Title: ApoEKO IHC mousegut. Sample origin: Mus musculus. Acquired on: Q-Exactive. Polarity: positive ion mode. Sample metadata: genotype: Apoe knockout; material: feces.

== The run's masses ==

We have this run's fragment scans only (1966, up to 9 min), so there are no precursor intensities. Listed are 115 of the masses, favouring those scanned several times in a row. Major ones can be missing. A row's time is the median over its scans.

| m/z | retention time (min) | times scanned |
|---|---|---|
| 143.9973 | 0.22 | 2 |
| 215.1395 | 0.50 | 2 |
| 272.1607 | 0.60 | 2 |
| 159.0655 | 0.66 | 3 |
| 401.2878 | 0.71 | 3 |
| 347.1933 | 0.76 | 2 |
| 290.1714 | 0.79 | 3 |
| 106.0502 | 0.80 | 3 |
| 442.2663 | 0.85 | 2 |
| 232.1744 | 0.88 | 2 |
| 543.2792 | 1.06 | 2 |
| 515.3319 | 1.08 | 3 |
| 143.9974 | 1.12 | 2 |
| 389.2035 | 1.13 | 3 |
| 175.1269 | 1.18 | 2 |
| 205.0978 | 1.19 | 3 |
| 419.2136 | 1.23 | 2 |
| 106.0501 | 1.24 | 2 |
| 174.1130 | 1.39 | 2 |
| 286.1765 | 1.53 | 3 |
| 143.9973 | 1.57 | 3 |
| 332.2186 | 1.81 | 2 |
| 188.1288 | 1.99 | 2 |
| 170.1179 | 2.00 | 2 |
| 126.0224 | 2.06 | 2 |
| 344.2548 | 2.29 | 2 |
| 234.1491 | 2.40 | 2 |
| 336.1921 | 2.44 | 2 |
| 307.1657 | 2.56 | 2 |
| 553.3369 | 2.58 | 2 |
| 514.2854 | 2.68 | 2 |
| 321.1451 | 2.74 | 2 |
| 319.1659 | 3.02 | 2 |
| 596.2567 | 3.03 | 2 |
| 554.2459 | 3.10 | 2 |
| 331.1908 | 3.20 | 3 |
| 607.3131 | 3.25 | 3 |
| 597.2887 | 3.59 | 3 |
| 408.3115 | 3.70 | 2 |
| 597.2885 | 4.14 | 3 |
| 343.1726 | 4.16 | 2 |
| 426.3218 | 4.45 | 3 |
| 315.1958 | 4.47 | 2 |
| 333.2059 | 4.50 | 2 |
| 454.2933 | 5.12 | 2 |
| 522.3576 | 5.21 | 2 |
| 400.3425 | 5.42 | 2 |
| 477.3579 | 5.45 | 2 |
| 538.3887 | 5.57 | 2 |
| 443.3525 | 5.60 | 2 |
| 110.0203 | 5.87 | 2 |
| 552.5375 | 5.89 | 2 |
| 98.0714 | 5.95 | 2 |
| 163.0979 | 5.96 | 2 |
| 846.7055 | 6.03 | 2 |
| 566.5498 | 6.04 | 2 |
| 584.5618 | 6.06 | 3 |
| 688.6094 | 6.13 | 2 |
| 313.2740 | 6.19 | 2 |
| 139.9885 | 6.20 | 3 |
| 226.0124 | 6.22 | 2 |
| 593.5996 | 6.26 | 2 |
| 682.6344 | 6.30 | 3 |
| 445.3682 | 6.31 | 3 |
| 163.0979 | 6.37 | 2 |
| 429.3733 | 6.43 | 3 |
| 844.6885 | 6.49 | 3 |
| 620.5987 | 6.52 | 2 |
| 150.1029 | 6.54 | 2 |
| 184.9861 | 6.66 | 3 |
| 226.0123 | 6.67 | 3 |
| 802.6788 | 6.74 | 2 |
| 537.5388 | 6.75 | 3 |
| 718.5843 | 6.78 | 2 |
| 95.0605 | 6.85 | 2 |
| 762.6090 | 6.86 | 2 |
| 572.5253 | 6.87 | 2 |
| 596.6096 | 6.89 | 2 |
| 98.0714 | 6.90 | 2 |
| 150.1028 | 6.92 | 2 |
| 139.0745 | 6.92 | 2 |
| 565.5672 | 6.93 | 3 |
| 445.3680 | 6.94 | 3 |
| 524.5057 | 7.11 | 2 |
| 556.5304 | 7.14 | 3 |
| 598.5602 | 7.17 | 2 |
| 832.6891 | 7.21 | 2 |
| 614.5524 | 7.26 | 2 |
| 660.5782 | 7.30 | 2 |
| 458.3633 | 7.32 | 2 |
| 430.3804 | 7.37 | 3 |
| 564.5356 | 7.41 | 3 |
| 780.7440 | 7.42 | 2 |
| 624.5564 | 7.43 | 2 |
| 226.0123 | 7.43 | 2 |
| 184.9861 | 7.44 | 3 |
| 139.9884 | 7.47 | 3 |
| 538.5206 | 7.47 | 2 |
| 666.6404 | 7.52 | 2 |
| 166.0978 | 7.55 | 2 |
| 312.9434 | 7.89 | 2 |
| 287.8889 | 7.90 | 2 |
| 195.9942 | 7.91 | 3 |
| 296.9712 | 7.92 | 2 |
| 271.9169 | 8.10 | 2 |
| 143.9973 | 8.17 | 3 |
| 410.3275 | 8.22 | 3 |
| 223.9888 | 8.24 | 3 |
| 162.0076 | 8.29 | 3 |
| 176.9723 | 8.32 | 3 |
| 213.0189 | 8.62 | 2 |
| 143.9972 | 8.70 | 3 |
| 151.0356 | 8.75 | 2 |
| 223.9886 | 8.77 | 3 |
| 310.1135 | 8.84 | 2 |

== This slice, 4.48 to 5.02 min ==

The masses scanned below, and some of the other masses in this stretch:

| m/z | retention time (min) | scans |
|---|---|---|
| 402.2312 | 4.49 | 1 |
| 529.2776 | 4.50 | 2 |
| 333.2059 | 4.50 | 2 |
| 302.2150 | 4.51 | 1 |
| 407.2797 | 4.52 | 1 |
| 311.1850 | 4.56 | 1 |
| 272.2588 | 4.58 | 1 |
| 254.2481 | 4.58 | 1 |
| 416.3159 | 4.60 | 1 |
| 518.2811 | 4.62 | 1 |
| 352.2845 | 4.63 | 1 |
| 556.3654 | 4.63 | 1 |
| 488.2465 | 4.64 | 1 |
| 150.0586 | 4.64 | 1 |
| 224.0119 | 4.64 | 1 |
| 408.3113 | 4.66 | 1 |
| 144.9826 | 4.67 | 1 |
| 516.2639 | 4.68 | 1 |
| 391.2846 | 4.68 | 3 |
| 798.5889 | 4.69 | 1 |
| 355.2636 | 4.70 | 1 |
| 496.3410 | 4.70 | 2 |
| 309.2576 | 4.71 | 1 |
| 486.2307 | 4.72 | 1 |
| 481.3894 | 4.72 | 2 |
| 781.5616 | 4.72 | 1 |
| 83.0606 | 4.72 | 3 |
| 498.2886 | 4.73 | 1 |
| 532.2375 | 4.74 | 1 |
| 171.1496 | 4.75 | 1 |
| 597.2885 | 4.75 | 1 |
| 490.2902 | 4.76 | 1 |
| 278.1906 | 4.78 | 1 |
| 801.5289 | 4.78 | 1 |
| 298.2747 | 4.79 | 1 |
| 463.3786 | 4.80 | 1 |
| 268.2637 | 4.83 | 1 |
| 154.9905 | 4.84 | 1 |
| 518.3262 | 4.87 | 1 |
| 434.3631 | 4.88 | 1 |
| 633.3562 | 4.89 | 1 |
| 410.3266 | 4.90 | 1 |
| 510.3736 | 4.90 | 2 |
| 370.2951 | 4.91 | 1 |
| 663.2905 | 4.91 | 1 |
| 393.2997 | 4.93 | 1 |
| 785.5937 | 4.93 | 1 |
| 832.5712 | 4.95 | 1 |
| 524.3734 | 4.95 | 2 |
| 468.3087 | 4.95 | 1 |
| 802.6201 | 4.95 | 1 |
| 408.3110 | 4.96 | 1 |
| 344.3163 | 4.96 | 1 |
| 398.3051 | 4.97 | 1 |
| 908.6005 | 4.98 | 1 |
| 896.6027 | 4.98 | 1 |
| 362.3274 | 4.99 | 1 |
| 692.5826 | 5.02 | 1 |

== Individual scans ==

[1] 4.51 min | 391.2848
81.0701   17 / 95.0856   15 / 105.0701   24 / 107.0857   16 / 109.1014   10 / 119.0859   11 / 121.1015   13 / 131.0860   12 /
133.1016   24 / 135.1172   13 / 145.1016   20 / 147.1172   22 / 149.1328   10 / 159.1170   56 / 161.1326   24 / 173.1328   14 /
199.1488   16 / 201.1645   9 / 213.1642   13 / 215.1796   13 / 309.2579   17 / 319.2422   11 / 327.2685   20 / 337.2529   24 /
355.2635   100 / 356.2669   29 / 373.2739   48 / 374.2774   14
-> Likely cholic acid, CC(CCC(=O)O)C1CCC2C3C(O)CC4CC(O)CCC4(C)C3CC(O)C12C or a close isomer (C24H40O5, [M+H-H2O]+). (p = 0.73). Class: Steroids and steroid derivatives.
Ranked candidates:
- cholic acid, CC(CCC(=O)O)C1CCC2C3C(O)CC4CC(O)CCC4(C)C3CC(O)C12C as [M+H-H2O]+ (35%)
- CC(CCC(=O)O)C1CCC2C3CCC4CC(O)CCC4(C)C34OC4CC12C as [M+H]+ (4%)
- 3beta-Hydroxy-11-oxo-5beta-cholan-24-oic Acid, CC(CCC(=O)O)C1CCC2C3CCC4CC(O)CCC4(C)C3C(=O)CC12C as [M+H]+ (4%)
- CC(CCC(=O)O)C1CCC2C3C(O)CC4CC(O)CCC4(C)C3C(O)CC12C as [M+H-H2O]+ (4%)
- 3alpha,12alpha,15alpha-Trihydroxy-5beta-cholan-24-oic Acid, CC(CCC(=O)O)C1CC(O)C2C3CCC4CC(O)CCC4(C)C3CC(O)C12C as [M+H-H2O]+ (4%)
- not listed (49%)
Peaks:
- 81.0701: C6H9+
- 95.0856: C7H11+
- 105.0701: C8H9+
- 107.0857: C8H11+
- 109.1014: C8H13+
- 119.0859: C9H11+
- 121.1015: C9H13+
- 131.0860: C10H11+
- 133.1016: C10H13+
- 135.1172: C10H15+
- 145.1016: C11H13+
- 147.1172: C11H15+
- 149.1328: C11H17+
- 159.1170: C12H15+
- 161.1326: C12H17+
- 173.1328: C13H17+
- 199.1488: C15H19+
- 201.1645: C15H21+
- 213.1642: C16H21+
- 215.1796: C16H23+
- 309.2579: C23H33+
- 319.2422: C24H31+
- 327.2685: C23H35O+ loss of CH2O2 + H2O
- 337.2529: C24H33O+ loss of 3 H2O
- 355.2635: C24H35O2+ loss of 2 H2O
- 373.2739: C24H37O3+ loss of H2O

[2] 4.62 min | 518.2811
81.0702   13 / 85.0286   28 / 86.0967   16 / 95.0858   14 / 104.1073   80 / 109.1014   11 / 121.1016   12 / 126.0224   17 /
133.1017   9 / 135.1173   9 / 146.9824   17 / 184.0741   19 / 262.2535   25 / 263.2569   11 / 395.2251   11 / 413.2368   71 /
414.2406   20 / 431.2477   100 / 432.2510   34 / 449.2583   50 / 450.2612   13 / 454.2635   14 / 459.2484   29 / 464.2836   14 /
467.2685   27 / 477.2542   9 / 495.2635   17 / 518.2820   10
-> Tentative composition C22H40N5O9+. The call may need more than this one scan. (p = 0.55).
Peaks:
- 81.0702: C6H9+
- 85.0286: C4H5O2+
- 86.0967: C5H12N+
- 95.0858: C7H11+
- 104.1073: C5H14NO+
- 109.1014: C8H13+
- 121.1016: C9H13+
- 133.1017: C10H13+
- 135.1173: C10H15+
- 262.2535: C18H32N+
- 518.2820: precursor

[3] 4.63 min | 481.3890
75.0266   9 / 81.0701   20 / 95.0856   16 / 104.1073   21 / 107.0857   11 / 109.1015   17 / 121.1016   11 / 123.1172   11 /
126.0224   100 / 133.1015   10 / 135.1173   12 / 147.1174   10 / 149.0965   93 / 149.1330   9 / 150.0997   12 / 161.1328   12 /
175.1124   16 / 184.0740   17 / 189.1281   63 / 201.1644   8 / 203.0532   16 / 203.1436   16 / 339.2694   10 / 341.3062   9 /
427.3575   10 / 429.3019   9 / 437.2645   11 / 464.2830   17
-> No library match. No confident formula. Fragments with one fitting formula: 161.1328 C12H17+, 149.1330 C11H17+, 149.0965 C10H13O+, 147.1174 C11H15+, 135.1173 C10H15+, 133.1015 C10H13+, 123.1172 C9H15+, 121.1016 C9H13+, 109.1015 C8H13+, 107.0857 C8H11+, 104.1073 C5H14NO+, 95.0856 C7H11+, 81.0701 C6H9+.

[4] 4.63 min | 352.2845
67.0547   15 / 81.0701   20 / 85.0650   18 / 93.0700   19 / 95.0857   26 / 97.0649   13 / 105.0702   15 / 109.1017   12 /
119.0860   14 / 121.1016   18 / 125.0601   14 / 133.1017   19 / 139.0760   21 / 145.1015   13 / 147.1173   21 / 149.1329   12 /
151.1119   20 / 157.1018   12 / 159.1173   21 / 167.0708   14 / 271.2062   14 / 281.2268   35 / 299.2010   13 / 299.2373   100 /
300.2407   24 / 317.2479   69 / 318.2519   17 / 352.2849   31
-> Likely formula C21H34O3 ([M+NH4]+, ion C21H38NO3+). (p = 0.89). Class: Steroids and steroid derivatives.
Ranked candidates for C21H34O3 [M+NH4]+:
- 5alpha-pregnan-3alpha,11beta-diol-20-one, CC(=O)C1CCC2C3CCC4CC(O)CCC4(C)C3C(O)CC12C (14%)
- CC(=O)C1CCC2C3CC(O)C4CC(O)CCC4(C)C3CCC12C (10%)
- 3alpha,12alpha-Dihydroxy-5beta-pregnan-20-one, CC(=O)C1CCC2C3CCC4CC(O)CCC4(C)C3CC(O)C12C (4%)
- CC(=O)C1(O)CCC2C3CCC4CC(O)CCC4(C)C3CCC21C (4%)
- not listed (68%)
Peaks:
- 67.0547: C5H7+
- 81.0701: C6H9+
- 85.0650: C5H9O+
- 93.0700: C7H9+
- 95.0857: C7H11+
- 97.0649: C6H9O+
- 105.0702: C8H9+
- 109.1017: C8H13+
- 119.0860: C9H11+
- 121.1016: C9H13+
- 125.0601: C7H9O2+
- 133.1017: C10H13+
- 139.0760: C8H11O2+
- 145.1015: C11H13+
- 147.1173: C11H15+
- 149.1329: C11H17+
- 151.1119: C10H15O+
- 157.1018: C12H13+
- 159.1173: C12H15+
- 167.0708: C9H11O3+
- 271.2062: C19H27O+
- 281.2268: C21H29+
- 299.2373: C21H31O+ loss of 2 H2O + NH3
- 317.2479: C21H33O2+ loss of H2O + NH3
- 352.2849: precursor

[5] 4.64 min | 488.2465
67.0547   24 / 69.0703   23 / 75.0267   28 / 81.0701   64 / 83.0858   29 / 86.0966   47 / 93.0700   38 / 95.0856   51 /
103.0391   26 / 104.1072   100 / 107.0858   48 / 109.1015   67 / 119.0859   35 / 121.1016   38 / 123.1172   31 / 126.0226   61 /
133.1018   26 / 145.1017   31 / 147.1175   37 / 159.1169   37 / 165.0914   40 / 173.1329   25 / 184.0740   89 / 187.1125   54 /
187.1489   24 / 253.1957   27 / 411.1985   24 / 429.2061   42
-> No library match. Tentative formulas, best first: C27H38NO5S+ 0.76. If C27H38NO5S+: assigned ions: 411.1985 C25H31O3S+, 253.1957 C19H25+, 187.1489 C14H19+, 187.1125 C13H15O+, 173.1329 C13H17+, 165.0914 C10H13O2+, 159.1169 C12H15+, 147.1175 C11H15+, 145.1017 C11H13+, 133.1018 C10H13+, 126.0226 C2H8NO3S+, 123.1172 C9H15+, 121.1016 C9H13+, 119.0859 C9H11+, 109.1015 C8H13+, 107.0858 C8H11+, 104.1072 C5H14NO+, 103.0391 C4H7O3+, 95.0856 C7H11+, 93.0700 C7H9+, 86.0966 C5H12N+, 83.0858 C6H11+, 81.0701 C6H9+, 75.0267 C3H7S+, 69.0703 C5H9+, 67.0547 C5H7+.

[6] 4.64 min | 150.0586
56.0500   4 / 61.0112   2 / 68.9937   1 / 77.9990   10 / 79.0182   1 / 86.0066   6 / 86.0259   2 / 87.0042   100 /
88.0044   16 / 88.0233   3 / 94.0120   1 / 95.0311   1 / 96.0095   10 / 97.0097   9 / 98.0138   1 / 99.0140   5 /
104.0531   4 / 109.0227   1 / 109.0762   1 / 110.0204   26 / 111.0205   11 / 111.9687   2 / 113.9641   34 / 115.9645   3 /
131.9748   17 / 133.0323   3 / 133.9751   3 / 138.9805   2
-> Ion formula C5H12NO2S+; adduct and structure open. Much of the strong signal is not assigned to this ion.

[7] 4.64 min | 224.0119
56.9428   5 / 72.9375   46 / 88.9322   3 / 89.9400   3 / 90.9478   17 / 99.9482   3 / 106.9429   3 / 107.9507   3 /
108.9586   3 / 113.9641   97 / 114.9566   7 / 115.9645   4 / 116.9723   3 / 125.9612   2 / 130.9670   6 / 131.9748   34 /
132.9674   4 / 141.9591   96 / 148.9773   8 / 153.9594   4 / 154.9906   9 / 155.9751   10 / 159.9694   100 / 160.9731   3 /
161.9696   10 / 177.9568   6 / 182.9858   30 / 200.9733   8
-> Likely inorganic or metal-containing ion. (p = 0.80)

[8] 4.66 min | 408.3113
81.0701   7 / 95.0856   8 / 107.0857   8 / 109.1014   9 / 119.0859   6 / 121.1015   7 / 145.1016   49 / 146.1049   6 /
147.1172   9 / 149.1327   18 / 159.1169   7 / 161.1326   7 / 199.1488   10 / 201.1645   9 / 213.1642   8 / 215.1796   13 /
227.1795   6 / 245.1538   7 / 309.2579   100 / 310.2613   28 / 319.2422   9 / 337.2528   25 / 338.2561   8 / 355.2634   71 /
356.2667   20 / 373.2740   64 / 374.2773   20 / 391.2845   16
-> C24H38O4, [M+NH4]+: 12-Ketolithocholic acid or an isomer (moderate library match). CC(CCC(=O)O)C1CCC2C3CCC4CC(O)CCC4(C)C3CC(=O)C12C.
Peaks:
- 81.0701: C6H9+
- 95.0856: C7H11+
- 107.0857: C8H11+
- 109.1014: C8H13+
- 119.0859: C9H11+
- 121.1015: C9H13+
- 145.1016: C11H13+
- 147.1172: C11H15+
- 149.1327: C11H17+
- 159.1169: C12H15+
- 161.1326: C12H17+
- 199.1488: C15H19+
- 201.1645: C15H21+
- 213.1642: C16H21+
- 215.1796: C16H23+
- 309.2579: C23H33+
- 337.2528: C24H33O+
- 355.2634: C24H35O2+ loss of 2 H2O + NH3
- 373.2740: C24H37O3+ loss of H2O + NH3
- 391.2845: C24H39O4+ loss of NH3

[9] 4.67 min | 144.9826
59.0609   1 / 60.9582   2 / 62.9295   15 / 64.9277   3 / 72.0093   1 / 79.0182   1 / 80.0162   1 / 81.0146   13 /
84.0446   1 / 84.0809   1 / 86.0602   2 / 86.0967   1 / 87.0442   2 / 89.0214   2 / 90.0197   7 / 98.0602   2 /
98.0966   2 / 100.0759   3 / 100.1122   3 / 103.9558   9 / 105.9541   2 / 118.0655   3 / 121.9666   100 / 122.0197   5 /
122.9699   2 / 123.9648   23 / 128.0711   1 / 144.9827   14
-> Likely inorganic or metal-containing ion. (p = 0.80)

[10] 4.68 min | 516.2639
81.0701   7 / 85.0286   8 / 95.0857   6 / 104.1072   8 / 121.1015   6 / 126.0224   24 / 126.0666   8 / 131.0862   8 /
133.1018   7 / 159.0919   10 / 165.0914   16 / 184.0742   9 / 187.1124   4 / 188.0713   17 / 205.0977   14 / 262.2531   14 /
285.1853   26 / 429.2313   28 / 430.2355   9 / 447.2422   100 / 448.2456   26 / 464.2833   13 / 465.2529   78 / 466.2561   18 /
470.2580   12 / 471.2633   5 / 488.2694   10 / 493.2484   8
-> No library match. Tentative formulas, best first: C25H42NO8S+ 0.32. Mass differences fit CO to 488.2694, CH2O2 to 470.2580. Fragments with one fitting formula: 159.0919 C10H11N2+, 133.1018 C10H13+, 131.0862 C10H11+, 126.0666 C5H8N3O+, 121.1015 C9H13+, 104.1072 C5H14NO+, 95.0857 C7H11+, 85.0286 C4H5O2+, 81.0701 C6H9+.

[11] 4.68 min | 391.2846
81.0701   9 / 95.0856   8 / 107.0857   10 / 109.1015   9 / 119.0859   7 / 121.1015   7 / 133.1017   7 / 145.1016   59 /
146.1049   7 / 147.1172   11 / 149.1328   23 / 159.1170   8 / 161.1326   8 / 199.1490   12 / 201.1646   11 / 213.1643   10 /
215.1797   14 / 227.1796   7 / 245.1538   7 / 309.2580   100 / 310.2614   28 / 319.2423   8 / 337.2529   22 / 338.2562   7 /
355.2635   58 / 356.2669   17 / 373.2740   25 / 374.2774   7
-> Neutral formula C24H38O4 ([M+H]+); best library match 12-Ketolithocholic acid, SMILES CC(CCC(=O)O)C1CCC2C3CCC4CC(O)CCC4(C)C3CC(=O)C12C. Belongs to Steroids and steroid derivatives.
Peaks:
- 81.0701: C6H9+
- 95.0856: C7H11+
- 107.0857: C8H11+
- 109.1015: C8H13+
- 119.0859: C9H11+
- 121.1015: C9H13+
- 133.1017: C10H13+
- 145.1016: C11H13+
- 147.1172: C11H15+
- 149.1328: C11H17+
- 159.1170: C12H15+
- 161.1326: C12H17+
- 199.1490: C15H19+
- 201.1646: C15H21+
- 213.1643: C16H21+
- 215.1797: C16H23+
- 227.1796: C17H23+
- 245.1538: C16H21O2+
- 309.2580: C23H33+
- 319.2423: C24H31+
- 337.2529: C24H33O+ loss of 3 H2O
- 355.2635: C24H35O2+ loss of 2 H2O
- 373.2740: C24H37O3+ loss of H2O

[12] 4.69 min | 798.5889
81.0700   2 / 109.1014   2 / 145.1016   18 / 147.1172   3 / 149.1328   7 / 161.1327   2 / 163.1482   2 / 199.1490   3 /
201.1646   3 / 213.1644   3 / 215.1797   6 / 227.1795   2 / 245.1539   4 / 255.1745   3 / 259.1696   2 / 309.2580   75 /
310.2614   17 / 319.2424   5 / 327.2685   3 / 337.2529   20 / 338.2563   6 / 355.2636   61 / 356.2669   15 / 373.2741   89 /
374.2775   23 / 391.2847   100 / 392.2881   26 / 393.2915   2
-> Comes out with scan 8, and the two masses fit one molecule, C24H38O4, as [M+NH4]+ there and [2M+NH4]+ here. Likely 12-Ketolithocholic acid, CC(CCC(=O)O)C1CCC2C3CCC4CC(O)CCC4(C)C3CC(=O)C12C or a close isomer (C24H38O4, [2M+NH4]+). (p = 0.77). Class: Steroids and steroid derivatives. Another ion of the same compound would help confirm this.
Peaks:
- 145.1016: C11H13+
- 149.1328: C11H17+
- 215.1797: C16H23+
- 309.2580: C23H33+
- 319.2424: C24H31+
- 337.2529: C24H33O+
- 355.2636: C24H35O2+
- 373.2741: C24H37O3+
- 391.2847: C24H39O4+

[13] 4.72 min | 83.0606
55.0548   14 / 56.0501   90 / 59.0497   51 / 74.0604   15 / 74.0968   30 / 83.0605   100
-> [M+H]+ of C4H6N2; best candidate, uncertain: Fomepizole, Cc1cn[nH]c1.

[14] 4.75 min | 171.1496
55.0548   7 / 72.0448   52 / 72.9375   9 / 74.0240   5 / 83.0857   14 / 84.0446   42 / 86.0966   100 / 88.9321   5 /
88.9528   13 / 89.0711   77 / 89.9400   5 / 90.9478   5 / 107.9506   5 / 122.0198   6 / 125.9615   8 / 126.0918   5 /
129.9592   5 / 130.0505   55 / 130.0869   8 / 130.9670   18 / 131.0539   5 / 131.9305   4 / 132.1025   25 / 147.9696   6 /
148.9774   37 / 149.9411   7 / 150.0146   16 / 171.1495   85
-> Likely formula C9H18N2O ([M+H]+, ion C9H19N2O+). A better scan would help confirm this. (p = 0.79).
Peaks:
- 55.0548: C4H7+
- 72.0448: C3H6NO+ loss of C6H13N
- 83.0857: C6H11+ loss of C3H8N2O
- 84.0446: C4H6NO+ loss of C5H13N
- 86.0966: C5H12N+ loss of C4H7NO
- 89.0711: C3H9N2O+ loss of C6H10
- 126.0918: C7H12NO+ loss of C2H7N
- 171.1495: precursor

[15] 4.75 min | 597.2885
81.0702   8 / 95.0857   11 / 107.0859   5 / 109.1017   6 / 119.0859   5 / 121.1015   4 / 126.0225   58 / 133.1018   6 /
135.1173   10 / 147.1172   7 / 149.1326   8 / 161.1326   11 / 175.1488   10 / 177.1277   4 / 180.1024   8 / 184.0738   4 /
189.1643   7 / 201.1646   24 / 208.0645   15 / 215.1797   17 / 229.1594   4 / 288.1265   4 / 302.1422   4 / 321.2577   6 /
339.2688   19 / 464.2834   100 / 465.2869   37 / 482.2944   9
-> Ion formula C26H49N2O9S2+; adduct and structure open. (p = 0.99). Class: Steroids and steroid derivatives.
Peaks:
- 81.0702: C6H9+
- 95.0857: C7H11+
- 107.0859: C8H11+
- 109.1017: C8H13+
- 119.0859: C9H11+
- 126.0225: C2H8NO3S+
- 133.1018: C10H13+
- 135.1173: C10H15+
- 147.1172: C11H15+
- 149.1326: C11H17+
- 161.1326: C12H17+
- 175.1488: C13H19+
- 177.1277: C12H17O+
- 180.1024: C10H14NO2+
- 189.1643: C14H21+
- 201.1646: C15H21+
- 208.0645: C7H14NO4S+
- 215.1797: C16H23+
- 288.1265: C13H22NO4S+
- 339.2688: C24H35O+

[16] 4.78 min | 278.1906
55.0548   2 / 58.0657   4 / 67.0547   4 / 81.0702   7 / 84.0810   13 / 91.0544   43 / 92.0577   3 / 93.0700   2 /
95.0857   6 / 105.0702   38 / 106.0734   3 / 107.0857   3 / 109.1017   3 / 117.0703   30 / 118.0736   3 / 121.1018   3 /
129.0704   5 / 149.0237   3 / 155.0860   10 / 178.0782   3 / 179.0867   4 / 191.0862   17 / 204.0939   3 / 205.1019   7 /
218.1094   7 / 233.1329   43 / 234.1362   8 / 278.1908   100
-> C20H23N, seen as [M+H]+. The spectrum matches Amitriptyline, c1cccc2c1C(=CCCN(C)C)c1ccccc1CC2 (MSI level 2).
Peaks:
- 58.0657: C3H8N+ dimethyliminium
- 84.0810: C5H10N+
- 91.0544: C7H7+ benzyl/tropylium
- 105.0702: C8H9+
- 117.0703: C9H9+
- 129.0704: C10H9+
- 155.0860: C12H11+
- 179.0867: C14H11+ loss of C6H13N
- 191.0862: C15H11+ loss of C5H13N
- 205.1019: C16H13+ loss of C4H11N
- 218.1094: C17H14+•
- 233.1329: C18H17+ loss of C2H7N
- 278.1908: precursor

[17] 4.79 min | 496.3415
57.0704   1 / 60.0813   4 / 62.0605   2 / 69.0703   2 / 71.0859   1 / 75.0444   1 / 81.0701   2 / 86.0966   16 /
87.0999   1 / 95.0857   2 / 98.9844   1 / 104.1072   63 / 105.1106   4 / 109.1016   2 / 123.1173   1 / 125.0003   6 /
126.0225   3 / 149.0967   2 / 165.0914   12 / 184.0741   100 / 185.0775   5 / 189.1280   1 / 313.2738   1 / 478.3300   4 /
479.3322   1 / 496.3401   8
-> Fragments are those of a lysophosphatidylcholine. Mass fits LPC 16:0, C24H50NO7P, as [M+H]+.
Peaks:
- 60.0813: C3H10N+
- 86.0966: C5H12N+
- 104.1072: C5H14NO+
- 125.0003: C2H6O4P+
- 165.0914: C10H13O2+
- 184.0741: C5H15NO4P+
- 496.3401: precursor

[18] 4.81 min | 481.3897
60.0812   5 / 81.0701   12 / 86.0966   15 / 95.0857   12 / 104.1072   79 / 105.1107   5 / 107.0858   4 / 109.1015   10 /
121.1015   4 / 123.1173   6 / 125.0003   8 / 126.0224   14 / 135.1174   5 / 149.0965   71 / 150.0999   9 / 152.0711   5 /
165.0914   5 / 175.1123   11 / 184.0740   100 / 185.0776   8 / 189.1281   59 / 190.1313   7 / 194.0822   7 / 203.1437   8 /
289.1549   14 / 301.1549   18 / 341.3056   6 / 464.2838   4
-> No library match. No confident formula. Fragments with one fitting formula: 149.0965 C10H13O+, 123.1173 C9H15+, 109.1015 C8H13+, 104.1072 C5H14NO+, 95.0857 C7H11+, 86.0966 C5H12N+, 81.0701 C6H9+.

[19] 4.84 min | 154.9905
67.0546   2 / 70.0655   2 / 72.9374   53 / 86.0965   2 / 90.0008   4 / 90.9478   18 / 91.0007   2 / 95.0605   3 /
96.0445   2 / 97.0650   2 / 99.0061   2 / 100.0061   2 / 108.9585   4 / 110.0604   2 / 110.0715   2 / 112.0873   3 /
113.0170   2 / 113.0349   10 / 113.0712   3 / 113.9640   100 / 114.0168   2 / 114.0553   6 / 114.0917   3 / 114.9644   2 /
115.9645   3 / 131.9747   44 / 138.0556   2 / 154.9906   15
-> Likely inorganic or metal-containing ion. (p = 0.80)

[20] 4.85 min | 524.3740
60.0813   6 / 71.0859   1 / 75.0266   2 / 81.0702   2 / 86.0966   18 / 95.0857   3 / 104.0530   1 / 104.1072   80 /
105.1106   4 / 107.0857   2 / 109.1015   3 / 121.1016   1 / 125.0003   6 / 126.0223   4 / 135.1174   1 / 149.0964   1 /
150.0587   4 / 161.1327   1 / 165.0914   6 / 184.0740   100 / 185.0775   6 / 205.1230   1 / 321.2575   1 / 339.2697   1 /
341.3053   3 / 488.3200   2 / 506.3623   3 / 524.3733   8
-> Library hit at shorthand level: LPC 18:0 | C26H54NO7P | [M+H]+.
Peaks:
- 71.0859: C5H11+
- 86.0966: C5H12N+
- 95.0857: C7H11+
- 104.1072: C5H14NO+
- 125.0003: C2H6O4P+
- 184.0740: C5H15NO4P+
- 341.3053: C21H41O3+
- 506.3623: C26H53NO6P+ loss of H2O
- 524.3733: precursor

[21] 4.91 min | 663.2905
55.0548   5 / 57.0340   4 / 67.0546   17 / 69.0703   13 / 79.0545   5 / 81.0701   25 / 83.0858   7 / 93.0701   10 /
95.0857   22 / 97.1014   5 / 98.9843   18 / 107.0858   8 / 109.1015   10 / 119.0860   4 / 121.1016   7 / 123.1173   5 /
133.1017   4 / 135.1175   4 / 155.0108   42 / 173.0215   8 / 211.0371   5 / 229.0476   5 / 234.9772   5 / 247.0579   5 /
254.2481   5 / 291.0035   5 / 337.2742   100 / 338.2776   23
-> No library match. No confident formula. Fragments with one fitting formula: 123.1173 C9H15+, 121.1016 C9H13+, 109.1015 C8H13+, 107.0858 C8H11+, 97.1014 C7H13+, 95.0857 C7H11+, 93.0701 C7H9+, 83.0858 C6H11+, 81.0701 C6H9+, 69.0703 C5H9+, 67.0546 C5H7+, 55.0548 C4H7+.

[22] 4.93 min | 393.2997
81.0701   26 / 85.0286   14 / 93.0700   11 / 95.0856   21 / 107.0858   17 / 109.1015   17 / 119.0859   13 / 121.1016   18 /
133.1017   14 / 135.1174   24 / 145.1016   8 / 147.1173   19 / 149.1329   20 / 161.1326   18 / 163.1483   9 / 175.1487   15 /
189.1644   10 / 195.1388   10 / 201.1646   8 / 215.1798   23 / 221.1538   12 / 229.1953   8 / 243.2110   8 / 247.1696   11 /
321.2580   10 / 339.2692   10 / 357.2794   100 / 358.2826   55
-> [M+H]+, C24H40O4, CC(CCC(=O)O)C1CCC2C3C(O)CC4CC(O)CCC4(C)C3CCC12C, ChenoDeoxyCholic acid [level 2] Ambiguous: CC(CCC(=O)O)C1CCC2C3CCC4C(O)C(O)CCC4(C)C3CCC12C fits too.
Peaks:
- 81.0701: C6H9+
- 93.0700: C7H9+
- 95.0856: C7H11+
- 107.0858: C8H11+
- 109.1015: C8H13+
- 119.0859: C9H11+
- 121.1016: C9H13+
- 133.1017: C10H13+
- 135.1174: C10H15+
- 145.1016: C11H13+
- 147.1173: C11H15+
- 149.1329: C11H17+
- 161.1326: C12H17+
- 163.1483: C12H19+
- 175.1487: C13H19+
- 189.1644: C14H21+
- 195.1388: C12H19O2+
- 201.1646: C15H21+
- 215.1798: C16H23+
- 221.1538: C14H21O2+
- 229.1953: C17H25+
- 243.2110: C18H27+
- 247.1696: C16H23O2+
- 321.2580: C24H33+
- 339.2692: C24H35O+ loss of 3 H2O
- 357.2794: C24H37O2+ loss of 2 H2O

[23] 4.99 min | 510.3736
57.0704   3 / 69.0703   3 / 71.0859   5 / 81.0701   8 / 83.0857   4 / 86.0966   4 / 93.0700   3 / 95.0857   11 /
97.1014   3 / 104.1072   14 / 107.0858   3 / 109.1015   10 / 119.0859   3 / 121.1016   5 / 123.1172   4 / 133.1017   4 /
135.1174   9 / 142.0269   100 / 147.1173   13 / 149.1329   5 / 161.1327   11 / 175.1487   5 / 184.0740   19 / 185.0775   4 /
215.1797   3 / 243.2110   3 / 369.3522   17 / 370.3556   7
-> Ion formula C29H53NO4P+; adduct and structure open. (p = 1.00). Class: Steroids and steroid derivatives.
Peaks:
- 71.0859: C5H11+
- 81.0701: C6H9+
- 86.0966: C5H12N+
- 95.0857: C7H11+
- 104.1072: C5H14NO+
- 109.1015: C8H13+
- 121.1016: C9H13+
- 135.1174: C10H15+
- 142.0269: C2H9NO4P+
- 147.1173: C11H15+
- 149.1329: C11H17+
- 161.1327: C12H17+
- 175.1487: C13H19+
- 184.0740: C5H15NO4P+
- 369.3522: C27H45+

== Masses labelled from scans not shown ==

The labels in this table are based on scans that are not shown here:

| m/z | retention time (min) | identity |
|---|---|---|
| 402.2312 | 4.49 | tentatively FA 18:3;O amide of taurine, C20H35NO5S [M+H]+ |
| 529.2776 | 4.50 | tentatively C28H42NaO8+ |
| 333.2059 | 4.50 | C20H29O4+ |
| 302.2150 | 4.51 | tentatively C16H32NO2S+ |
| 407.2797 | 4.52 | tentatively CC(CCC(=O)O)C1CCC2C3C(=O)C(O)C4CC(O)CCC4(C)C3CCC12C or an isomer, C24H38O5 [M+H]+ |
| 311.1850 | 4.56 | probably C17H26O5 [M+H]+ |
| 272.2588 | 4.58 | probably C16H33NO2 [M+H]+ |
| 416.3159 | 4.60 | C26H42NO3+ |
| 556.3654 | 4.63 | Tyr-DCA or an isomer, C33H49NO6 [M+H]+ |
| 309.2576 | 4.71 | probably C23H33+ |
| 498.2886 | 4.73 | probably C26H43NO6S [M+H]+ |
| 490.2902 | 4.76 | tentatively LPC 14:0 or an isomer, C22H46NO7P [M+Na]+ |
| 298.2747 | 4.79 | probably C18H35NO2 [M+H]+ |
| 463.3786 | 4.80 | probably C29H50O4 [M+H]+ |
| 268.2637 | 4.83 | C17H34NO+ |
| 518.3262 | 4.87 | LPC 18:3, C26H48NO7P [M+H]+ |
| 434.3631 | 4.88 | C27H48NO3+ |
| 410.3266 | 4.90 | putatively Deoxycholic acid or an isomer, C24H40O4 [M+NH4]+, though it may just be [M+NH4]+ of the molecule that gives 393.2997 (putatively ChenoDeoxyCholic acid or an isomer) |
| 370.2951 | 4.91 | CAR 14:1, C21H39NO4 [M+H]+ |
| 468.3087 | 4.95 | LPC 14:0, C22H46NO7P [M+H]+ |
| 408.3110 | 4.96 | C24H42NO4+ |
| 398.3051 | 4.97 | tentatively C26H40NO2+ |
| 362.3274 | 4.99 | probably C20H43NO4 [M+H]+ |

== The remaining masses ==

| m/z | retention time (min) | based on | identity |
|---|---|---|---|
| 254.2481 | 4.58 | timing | probably [M+H-H2O]+ of the molecule that gives 272.2588 (C16H33NO2) |
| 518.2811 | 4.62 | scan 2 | tentatively C22H40N5O9+ |
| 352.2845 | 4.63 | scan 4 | probably C21H34O3 [M+NH4]+ |
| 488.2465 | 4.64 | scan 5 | unknown |
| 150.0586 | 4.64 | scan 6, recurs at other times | probably C5H12NO2S+ (the spectrum may be mixed) (perhaps background, or a peak's tail) |
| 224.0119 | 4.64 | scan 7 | probably an inorganic or metal-containing ion |
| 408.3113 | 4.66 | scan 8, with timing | probably [M+NH4]+ of the molecule that gives 798.5889 (likely 12-Ketolithocholic acid or an isomer) |
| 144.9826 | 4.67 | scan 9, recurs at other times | probably an inorganic or metal-containing ion (perhaps background, or a peak's tail) |
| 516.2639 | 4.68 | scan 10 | unknown |
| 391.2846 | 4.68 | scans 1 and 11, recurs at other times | likely cholic acid or an isomer, C24H40O5 [M+H-H2O]+ (perhaps background, or a peak's tail) |
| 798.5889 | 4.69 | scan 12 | likely 12-Ketolithocholic acid or an isomer, C24H38O4 [2M+NH4]+ |
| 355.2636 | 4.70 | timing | probably [M+H-2H2O]+ of the molecule that gives 798.5889 (likely 12-Ketolithocholic acid or an isomer) |
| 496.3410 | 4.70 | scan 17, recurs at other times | LPC 16:0, C24H50NO7P [M+H]+ (perhaps background, or a peak's tail) |
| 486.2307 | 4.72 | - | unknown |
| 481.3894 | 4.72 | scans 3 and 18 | unknown |
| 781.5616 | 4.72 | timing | probably [2M+H]+ of the molecule that gives 798.5889 (likely 12-Ketolithocholic acid or an isomer) |
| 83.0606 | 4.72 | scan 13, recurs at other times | tentatively Fomepizole, C4H6N2 [M+H]+ (perhaps background, or a peak's tail) |
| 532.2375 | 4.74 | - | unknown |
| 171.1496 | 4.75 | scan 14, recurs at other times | probably C9H18N2O [M+H]+ (perhaps background, or a peak's tail) |
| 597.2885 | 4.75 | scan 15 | C26H49N2O9S2+ |
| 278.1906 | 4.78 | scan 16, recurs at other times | putatively Amitriptyline, C20H23N [M+H]+ (perhaps background, or a peak's tail) |
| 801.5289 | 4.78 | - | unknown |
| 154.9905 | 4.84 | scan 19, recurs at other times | probably an inorganic or metal-containing ion (perhaps background, or a peak's tail) |
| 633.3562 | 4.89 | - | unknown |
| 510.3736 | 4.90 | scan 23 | C29H53NO4P+ |
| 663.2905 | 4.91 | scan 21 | unknown |
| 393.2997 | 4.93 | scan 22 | putatively ChenoDeoxyCholic acid or an isomer, C24H40O4 [M+H]+ |
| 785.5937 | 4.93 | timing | probably [2M+H]+ of the molecule that gives 393.2997 (putatively ChenoDeoxyCholic acid or an isomer) |
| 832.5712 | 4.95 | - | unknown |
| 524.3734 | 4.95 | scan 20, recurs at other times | putatively LPC 18:0, C26H54NO7P [M+H]+ (perhaps background, or a peak's tail) |
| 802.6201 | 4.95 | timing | probably [2M+NH4]+ of the molecule that gives 393.2997 (putatively ChenoDeoxyCholic acid or an isomer) |
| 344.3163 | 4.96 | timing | probably [M+H-H2O]+ of the molecule that gives 362.3274 (C20H43NO4) |
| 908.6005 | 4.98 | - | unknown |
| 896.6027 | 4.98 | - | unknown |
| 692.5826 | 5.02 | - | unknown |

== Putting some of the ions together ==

- At 4.58 min, 2 masses probably come from one molecule, C16H33NO2: 272.2588 [M+H]+ and 254.2481 [M+H-H2O]+.
- At 4.69 min, 4 masses probably come from one molecule, likely 12-Ketolithocholic acid or an isomer (C24H38O4): 798.5889 [2M+NH4]+, 408.3113 [M+NH4]+, 355.2636 [M+H-2H2O]+ and 781.5616 [2M+H]+.
- At 4.93 min, 3 masses probably come from one molecule, putatively ChenoDeoxyCholic acid or an isomer (C24H40O4): 393.2997 [M+H]+, 785.5937 [2M+H]+ and 802.6201 [2M+NH4]+.
- At 4.99 min, 2 masses probably come from one molecule, C20H43NO4: 362.3274 [M+H]+ and 344.3163 [M+H-H2O]+.